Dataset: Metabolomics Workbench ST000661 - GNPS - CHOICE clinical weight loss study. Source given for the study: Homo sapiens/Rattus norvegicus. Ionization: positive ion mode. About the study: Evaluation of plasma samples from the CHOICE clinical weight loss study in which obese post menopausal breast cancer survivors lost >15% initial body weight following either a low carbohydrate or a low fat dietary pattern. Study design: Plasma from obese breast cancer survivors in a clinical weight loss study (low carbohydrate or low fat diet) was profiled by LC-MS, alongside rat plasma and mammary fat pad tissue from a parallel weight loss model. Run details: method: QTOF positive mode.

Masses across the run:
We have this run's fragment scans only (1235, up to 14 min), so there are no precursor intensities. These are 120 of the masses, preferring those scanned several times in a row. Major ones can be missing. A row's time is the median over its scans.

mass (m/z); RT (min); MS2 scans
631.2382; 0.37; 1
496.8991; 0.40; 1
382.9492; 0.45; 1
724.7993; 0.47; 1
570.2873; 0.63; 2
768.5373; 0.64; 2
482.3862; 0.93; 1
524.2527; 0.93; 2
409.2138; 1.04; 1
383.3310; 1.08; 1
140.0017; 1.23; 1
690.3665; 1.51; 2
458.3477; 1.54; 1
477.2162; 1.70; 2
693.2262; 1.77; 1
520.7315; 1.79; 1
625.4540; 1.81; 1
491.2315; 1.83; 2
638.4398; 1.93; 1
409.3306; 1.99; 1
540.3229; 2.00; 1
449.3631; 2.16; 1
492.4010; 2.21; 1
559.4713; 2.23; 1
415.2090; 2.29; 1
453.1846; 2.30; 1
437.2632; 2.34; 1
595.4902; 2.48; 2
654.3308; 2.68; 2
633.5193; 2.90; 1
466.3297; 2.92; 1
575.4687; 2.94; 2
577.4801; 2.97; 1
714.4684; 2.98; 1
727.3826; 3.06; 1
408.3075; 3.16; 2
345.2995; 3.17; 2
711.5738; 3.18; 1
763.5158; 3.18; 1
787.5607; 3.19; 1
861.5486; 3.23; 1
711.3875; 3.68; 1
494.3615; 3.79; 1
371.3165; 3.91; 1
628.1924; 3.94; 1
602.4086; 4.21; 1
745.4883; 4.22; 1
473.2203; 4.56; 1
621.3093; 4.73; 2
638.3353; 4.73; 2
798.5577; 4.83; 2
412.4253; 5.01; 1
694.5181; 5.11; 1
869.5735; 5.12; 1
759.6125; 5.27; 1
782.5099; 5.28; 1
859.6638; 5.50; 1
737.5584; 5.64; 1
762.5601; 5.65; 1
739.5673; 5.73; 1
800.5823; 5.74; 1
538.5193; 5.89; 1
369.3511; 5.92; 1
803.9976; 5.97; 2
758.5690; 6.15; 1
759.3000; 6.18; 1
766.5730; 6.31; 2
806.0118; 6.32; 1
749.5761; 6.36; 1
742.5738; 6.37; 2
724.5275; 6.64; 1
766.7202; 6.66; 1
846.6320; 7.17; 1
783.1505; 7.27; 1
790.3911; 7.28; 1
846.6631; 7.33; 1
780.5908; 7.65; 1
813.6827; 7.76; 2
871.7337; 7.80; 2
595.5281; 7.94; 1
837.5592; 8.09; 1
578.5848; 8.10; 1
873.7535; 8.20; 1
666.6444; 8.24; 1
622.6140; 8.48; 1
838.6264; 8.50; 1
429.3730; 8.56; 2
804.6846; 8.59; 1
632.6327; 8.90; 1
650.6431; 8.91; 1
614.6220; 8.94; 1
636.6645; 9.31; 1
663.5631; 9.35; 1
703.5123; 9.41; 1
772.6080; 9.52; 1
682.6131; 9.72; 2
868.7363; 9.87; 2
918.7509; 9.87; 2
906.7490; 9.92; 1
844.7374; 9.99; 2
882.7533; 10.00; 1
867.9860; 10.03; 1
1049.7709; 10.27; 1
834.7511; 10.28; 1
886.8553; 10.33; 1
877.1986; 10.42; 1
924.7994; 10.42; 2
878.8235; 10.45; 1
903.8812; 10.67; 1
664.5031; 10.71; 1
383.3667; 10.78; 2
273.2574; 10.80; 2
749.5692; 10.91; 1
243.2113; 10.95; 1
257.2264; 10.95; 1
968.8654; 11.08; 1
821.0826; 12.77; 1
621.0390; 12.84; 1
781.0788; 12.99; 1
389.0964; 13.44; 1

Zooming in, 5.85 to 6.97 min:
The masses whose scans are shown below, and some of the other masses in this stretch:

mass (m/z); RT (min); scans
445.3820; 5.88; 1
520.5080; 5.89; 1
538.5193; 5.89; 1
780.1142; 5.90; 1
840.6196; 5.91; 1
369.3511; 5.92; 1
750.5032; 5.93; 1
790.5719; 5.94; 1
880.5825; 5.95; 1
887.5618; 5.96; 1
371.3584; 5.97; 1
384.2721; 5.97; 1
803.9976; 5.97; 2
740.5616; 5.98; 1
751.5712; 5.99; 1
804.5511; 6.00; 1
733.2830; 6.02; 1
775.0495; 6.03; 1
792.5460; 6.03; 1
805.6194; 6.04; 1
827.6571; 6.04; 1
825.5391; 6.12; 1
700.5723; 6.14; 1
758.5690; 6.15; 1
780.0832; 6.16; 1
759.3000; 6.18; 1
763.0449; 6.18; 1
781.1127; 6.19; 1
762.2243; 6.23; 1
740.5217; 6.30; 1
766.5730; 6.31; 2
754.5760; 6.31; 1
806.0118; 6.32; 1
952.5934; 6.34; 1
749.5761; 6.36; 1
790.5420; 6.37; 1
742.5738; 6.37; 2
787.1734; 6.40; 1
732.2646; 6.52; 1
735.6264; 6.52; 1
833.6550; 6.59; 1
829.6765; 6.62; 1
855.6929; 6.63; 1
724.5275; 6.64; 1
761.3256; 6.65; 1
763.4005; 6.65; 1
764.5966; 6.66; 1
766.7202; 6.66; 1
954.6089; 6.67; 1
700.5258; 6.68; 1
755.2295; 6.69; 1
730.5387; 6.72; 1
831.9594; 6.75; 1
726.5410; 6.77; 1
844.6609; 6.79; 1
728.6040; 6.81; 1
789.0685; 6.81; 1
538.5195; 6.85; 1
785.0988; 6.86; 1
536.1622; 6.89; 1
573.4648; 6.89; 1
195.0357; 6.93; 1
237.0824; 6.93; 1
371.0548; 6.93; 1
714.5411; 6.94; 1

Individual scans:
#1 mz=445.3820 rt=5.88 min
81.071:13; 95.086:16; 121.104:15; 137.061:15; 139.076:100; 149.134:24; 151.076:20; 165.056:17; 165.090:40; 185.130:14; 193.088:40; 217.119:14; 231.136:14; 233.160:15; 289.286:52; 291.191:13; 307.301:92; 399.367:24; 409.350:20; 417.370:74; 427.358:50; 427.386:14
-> Fragments with one fitting formula: 149.134 C11H17+, 95.086 C7H11+, 81.071 C6H9+. Formula: undetermined. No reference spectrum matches.

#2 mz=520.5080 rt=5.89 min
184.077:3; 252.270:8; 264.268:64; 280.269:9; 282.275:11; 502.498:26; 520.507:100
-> Ion formula C34H66NO2+; adduct and structure open. This scan alone may not settle the call.

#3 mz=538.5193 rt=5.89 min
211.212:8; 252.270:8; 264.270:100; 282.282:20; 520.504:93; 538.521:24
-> Level 3: Cer 18:1;O2/16:0 | C34H67NO3 | [M+H]+.
Peaks: 252.270 C17H34N+; 264.270 C18H34N+; 538.521 C34H68NO3+ precursor

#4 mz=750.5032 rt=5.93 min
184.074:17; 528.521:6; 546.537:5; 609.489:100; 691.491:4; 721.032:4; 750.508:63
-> Tentative composition C42H73NO8P+. This scan alone may not settle the call.
Peaks: 184.074 C5H15NO4P+; 609.489 C40H65O4+; 750.508 C42H73NO8P+ precursor

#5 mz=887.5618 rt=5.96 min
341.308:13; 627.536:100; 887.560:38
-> A weak lead: PI 38:4, C47H83O13P, [M+H]+.
Peaks: 627.536 C41H71O4+; 887.560 C47H84O13P+ precursor

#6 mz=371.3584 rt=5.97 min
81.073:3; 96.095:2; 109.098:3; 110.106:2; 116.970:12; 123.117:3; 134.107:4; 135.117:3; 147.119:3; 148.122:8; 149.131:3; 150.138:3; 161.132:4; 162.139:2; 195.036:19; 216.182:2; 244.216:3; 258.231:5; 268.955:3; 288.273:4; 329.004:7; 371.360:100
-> Fragments with one fitting formula: 135.117 C10H15+, 123.117 C9H15+. Formula: undetermined. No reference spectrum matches.

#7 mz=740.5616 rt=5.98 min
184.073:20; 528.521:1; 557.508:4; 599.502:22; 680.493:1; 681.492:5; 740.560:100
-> Tentative composition C42H79NO7P+. This scan alone may not settle the call.
Peaks: 184.073 C5H15NO4P+; 599.502 C39H67O4+; 740.560 C42H79NO7P+ precursor

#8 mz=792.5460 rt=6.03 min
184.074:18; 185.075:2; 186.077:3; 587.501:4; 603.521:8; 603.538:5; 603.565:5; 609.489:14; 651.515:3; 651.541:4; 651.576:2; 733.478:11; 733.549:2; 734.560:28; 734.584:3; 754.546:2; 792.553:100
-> Tentative composition C45H79NO8P+.
Peaks: 184.074 C5H15NO4P+; 587.501 C38H67O4+; 603.538 C39H71O4+; 651.515 C39H72O5P+; 651.576 C44H75O3+; 733.478 C42H70O8P+; 792.553 C45H79NO8P+ precursor

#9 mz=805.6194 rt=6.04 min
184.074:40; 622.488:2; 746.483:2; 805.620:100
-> C47H86N2O6P+; most likely C47H85N2O6P as [M+H]+. No structure assigned. Likely class: Sphingolipids. This scan alone may not settle the call.
Peaks: 184.074 C5H15NO4P+; 805.620 C47H86N2O6P+ precursor

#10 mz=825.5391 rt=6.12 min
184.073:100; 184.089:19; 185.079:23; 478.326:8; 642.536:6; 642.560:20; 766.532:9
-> Tentative composition C44H78N2O10P+. This scan alone may not settle the call.
Peaks: 184.073 C5H15NO4P+

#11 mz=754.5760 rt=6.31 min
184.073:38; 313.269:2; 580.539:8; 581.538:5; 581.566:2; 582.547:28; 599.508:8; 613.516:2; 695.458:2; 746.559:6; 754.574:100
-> Tentative composition C43H81NO7P+.
Peaks: 184.073 C5H15NO4P+; 581.566 C41H73O+; 582.547 C36H72NO4+; 754.574 C43H81NO7P+ precursor

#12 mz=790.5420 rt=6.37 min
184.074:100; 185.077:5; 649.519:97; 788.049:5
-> Tentative composition C45H77NO8P+. Likely class: Glycerophospholipids.
Peaks: 184.074 C5H15NO4P+

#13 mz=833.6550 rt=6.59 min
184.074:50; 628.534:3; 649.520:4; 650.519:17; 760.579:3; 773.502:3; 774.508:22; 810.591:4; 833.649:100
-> A weak lead: SM 44:6;O2, C49H89N2O6P, [M+H]+.
Peaks: 184.074 C5H15NO4P+; 650.519 C38H71N2O4P+•; 833.649 C49H90N2O6P+ precursor

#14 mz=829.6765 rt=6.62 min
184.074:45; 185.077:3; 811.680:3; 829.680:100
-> Tentative composition C47H94N2O7P+.
Peaks: 184.074 C5H15NO4P+; 829.680 C47H94N2O7P+ precursor

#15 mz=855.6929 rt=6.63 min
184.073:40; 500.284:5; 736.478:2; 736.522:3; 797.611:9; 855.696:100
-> Tentative composition C49H96N2O7P+.
Peaks: 184.073 C5H15NO4P+; 855.696 C49H96N2O7P+ precursor

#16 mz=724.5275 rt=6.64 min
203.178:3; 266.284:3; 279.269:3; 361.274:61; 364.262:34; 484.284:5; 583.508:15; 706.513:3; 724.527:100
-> A weak lead: PE O-36:5, C41H74NO7P, [M+H]+.
Peaks: 266.284 C18H36N+; 279.269 C19H35O+; 361.274 C23H37O3+; 364.262 C18H39NO4P+; 484.284 C25H43NO6P+; 583.508 C39H67O3+; 724.527 C41H75NO7P+ precursor

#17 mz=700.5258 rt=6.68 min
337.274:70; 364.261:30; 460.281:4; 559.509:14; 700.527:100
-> A weak lead: PE O-34:3, C39H74NO7P, [M+H]+.
Peaks: 337.274 C21H37O3+; 364.261 C18H39NO4P+; 460.281 C23H43NO6P+; 559.509 C37H67O3+; 700.527 C39H75NO7P+ precursor

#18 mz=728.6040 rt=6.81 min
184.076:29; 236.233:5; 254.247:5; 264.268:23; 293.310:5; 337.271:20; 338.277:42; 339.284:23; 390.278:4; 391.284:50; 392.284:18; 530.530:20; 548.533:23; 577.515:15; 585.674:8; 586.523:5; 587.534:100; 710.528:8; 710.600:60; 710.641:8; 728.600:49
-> Tentative composition C42H82NO8+.

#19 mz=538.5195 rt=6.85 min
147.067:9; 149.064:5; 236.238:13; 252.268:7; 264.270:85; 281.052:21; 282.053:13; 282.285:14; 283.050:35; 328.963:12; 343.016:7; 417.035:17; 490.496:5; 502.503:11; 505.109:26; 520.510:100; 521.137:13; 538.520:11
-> A weak lead: Cer 34:1;O2, C34H67NO3, [M+H]+. This scan alone may not settle the call.
Peaks: 236.238 C16H30N+; 264.270 C18H34N+; 520.510 C34H66NO2+; 538.520 C34H68NO3+ precursor

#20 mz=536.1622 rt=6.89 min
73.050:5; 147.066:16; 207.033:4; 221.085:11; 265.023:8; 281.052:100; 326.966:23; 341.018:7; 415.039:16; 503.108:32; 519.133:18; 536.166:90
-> Likely siloxane background ion.

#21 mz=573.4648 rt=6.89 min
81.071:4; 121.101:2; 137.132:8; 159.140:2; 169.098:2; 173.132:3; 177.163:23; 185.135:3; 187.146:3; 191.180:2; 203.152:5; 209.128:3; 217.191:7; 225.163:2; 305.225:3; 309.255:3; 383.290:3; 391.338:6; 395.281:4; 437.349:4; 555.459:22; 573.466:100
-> Tentative composition C40H61O2+. Likely class: Prenol lipids.
Ranked candidates for C40H60O2 [M+H]+: Kitol, CC(C=CC1=C(C)CCCC1(C)C)=CC=CC1(C)C(C=C(C)C=CC2=C(C)CCCC2(C)C)C=C(C)C(CO)C1CO 0.40; not listed 0.60
Peaks: 121.101 C9H13+; 173.132 C13H17+; 177.163 C13H21+; 191.180 C14H23+; 225.163 C17H21+; 391.338 C29H43+; 555.459 C40H59O+; 573.466 C40H61O2+ precursor

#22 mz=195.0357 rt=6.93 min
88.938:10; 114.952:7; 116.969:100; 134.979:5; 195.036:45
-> Likely inorganic or metal-containing ion.

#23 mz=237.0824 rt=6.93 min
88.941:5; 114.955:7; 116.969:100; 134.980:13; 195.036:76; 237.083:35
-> Likely inorganic or metal-containing ion.

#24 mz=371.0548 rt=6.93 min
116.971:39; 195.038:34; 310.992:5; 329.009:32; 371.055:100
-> Likely metal adduct ion.

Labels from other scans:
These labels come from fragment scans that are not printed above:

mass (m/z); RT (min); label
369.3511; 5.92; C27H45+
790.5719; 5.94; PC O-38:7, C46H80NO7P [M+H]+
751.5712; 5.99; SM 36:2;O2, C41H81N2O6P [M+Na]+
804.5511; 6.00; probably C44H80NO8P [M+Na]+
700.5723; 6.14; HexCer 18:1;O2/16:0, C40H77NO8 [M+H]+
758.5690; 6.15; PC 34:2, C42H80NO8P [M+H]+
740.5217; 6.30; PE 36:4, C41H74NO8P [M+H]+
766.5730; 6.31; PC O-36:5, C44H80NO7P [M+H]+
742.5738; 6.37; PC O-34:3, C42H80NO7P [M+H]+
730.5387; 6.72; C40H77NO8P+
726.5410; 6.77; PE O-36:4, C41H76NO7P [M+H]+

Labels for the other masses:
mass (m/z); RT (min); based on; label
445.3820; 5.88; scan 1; unknown
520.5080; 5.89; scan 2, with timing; probably [M+H-H2O]+ of the molecule that gives 538.5193 (Cer 18:1;O2/16:0)
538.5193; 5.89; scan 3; Cer 18:1;O2/16:0, C34H67NO3 [M+H]+
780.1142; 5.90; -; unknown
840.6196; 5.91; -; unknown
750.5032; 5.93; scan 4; tentatively C42H73NO8P+
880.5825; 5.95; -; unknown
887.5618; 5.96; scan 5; tentatively PI 38:4, C47H83O13P [M+H]+
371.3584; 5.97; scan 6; unknown
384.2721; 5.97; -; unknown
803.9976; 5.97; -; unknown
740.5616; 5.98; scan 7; tentatively C42H79NO7P+
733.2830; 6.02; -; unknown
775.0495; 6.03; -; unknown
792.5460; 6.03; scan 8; tentatively C45H79NO8P+
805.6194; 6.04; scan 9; probably C47H85N2O6P [M+H]+
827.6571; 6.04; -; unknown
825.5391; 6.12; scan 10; tentatively C44H78N2O10P+
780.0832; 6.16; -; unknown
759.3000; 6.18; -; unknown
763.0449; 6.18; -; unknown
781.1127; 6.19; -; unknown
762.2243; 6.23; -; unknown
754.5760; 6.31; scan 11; tentatively C43H81NO7P+
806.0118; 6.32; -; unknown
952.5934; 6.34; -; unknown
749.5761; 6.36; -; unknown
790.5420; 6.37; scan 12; tentatively C45H77NO8P+
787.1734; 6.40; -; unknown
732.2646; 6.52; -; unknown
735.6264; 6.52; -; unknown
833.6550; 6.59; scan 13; tentatively SM 44:6;O2, C49H89N2O6P [M+H]+
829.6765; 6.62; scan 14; tentatively C47H94N2O7P+
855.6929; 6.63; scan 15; tentatively C49H96N2O7P+
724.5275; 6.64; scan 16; tentatively PE O-36:5, C41H74NO7P [M+H]+
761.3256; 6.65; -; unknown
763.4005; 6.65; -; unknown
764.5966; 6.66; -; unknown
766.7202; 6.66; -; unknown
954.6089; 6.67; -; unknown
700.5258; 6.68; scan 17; tentatively PE O-34:3, C39H74NO7P [M+H]+
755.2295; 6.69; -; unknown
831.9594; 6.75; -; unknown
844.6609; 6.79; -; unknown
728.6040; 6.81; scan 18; tentatively C42H82NO8+
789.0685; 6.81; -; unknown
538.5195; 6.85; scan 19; tentatively Cer 34:1;O2, C34H67NO3 [M+H]+
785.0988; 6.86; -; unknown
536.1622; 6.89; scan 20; probably a siloxane background ion
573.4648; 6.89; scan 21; tentatively C40H61O2+
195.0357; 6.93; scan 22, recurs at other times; probably an inorganic or metal-containing ion (perhaps background, or a peak's tail)
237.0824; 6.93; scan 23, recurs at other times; probably an inorganic or metal-containing ion (perhaps background, or a peak's tail)
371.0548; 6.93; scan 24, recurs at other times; probably a metal adduct ion (perhaps background, or a peak's tail)
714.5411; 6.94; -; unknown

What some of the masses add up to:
- At 5.89 min, 2 masses probably come from one molecule, Cer 18:1;O2/16:0 (C34H67NO3): 538.5193 [M+H]+ and 520.5080 [M+H-H2O]+.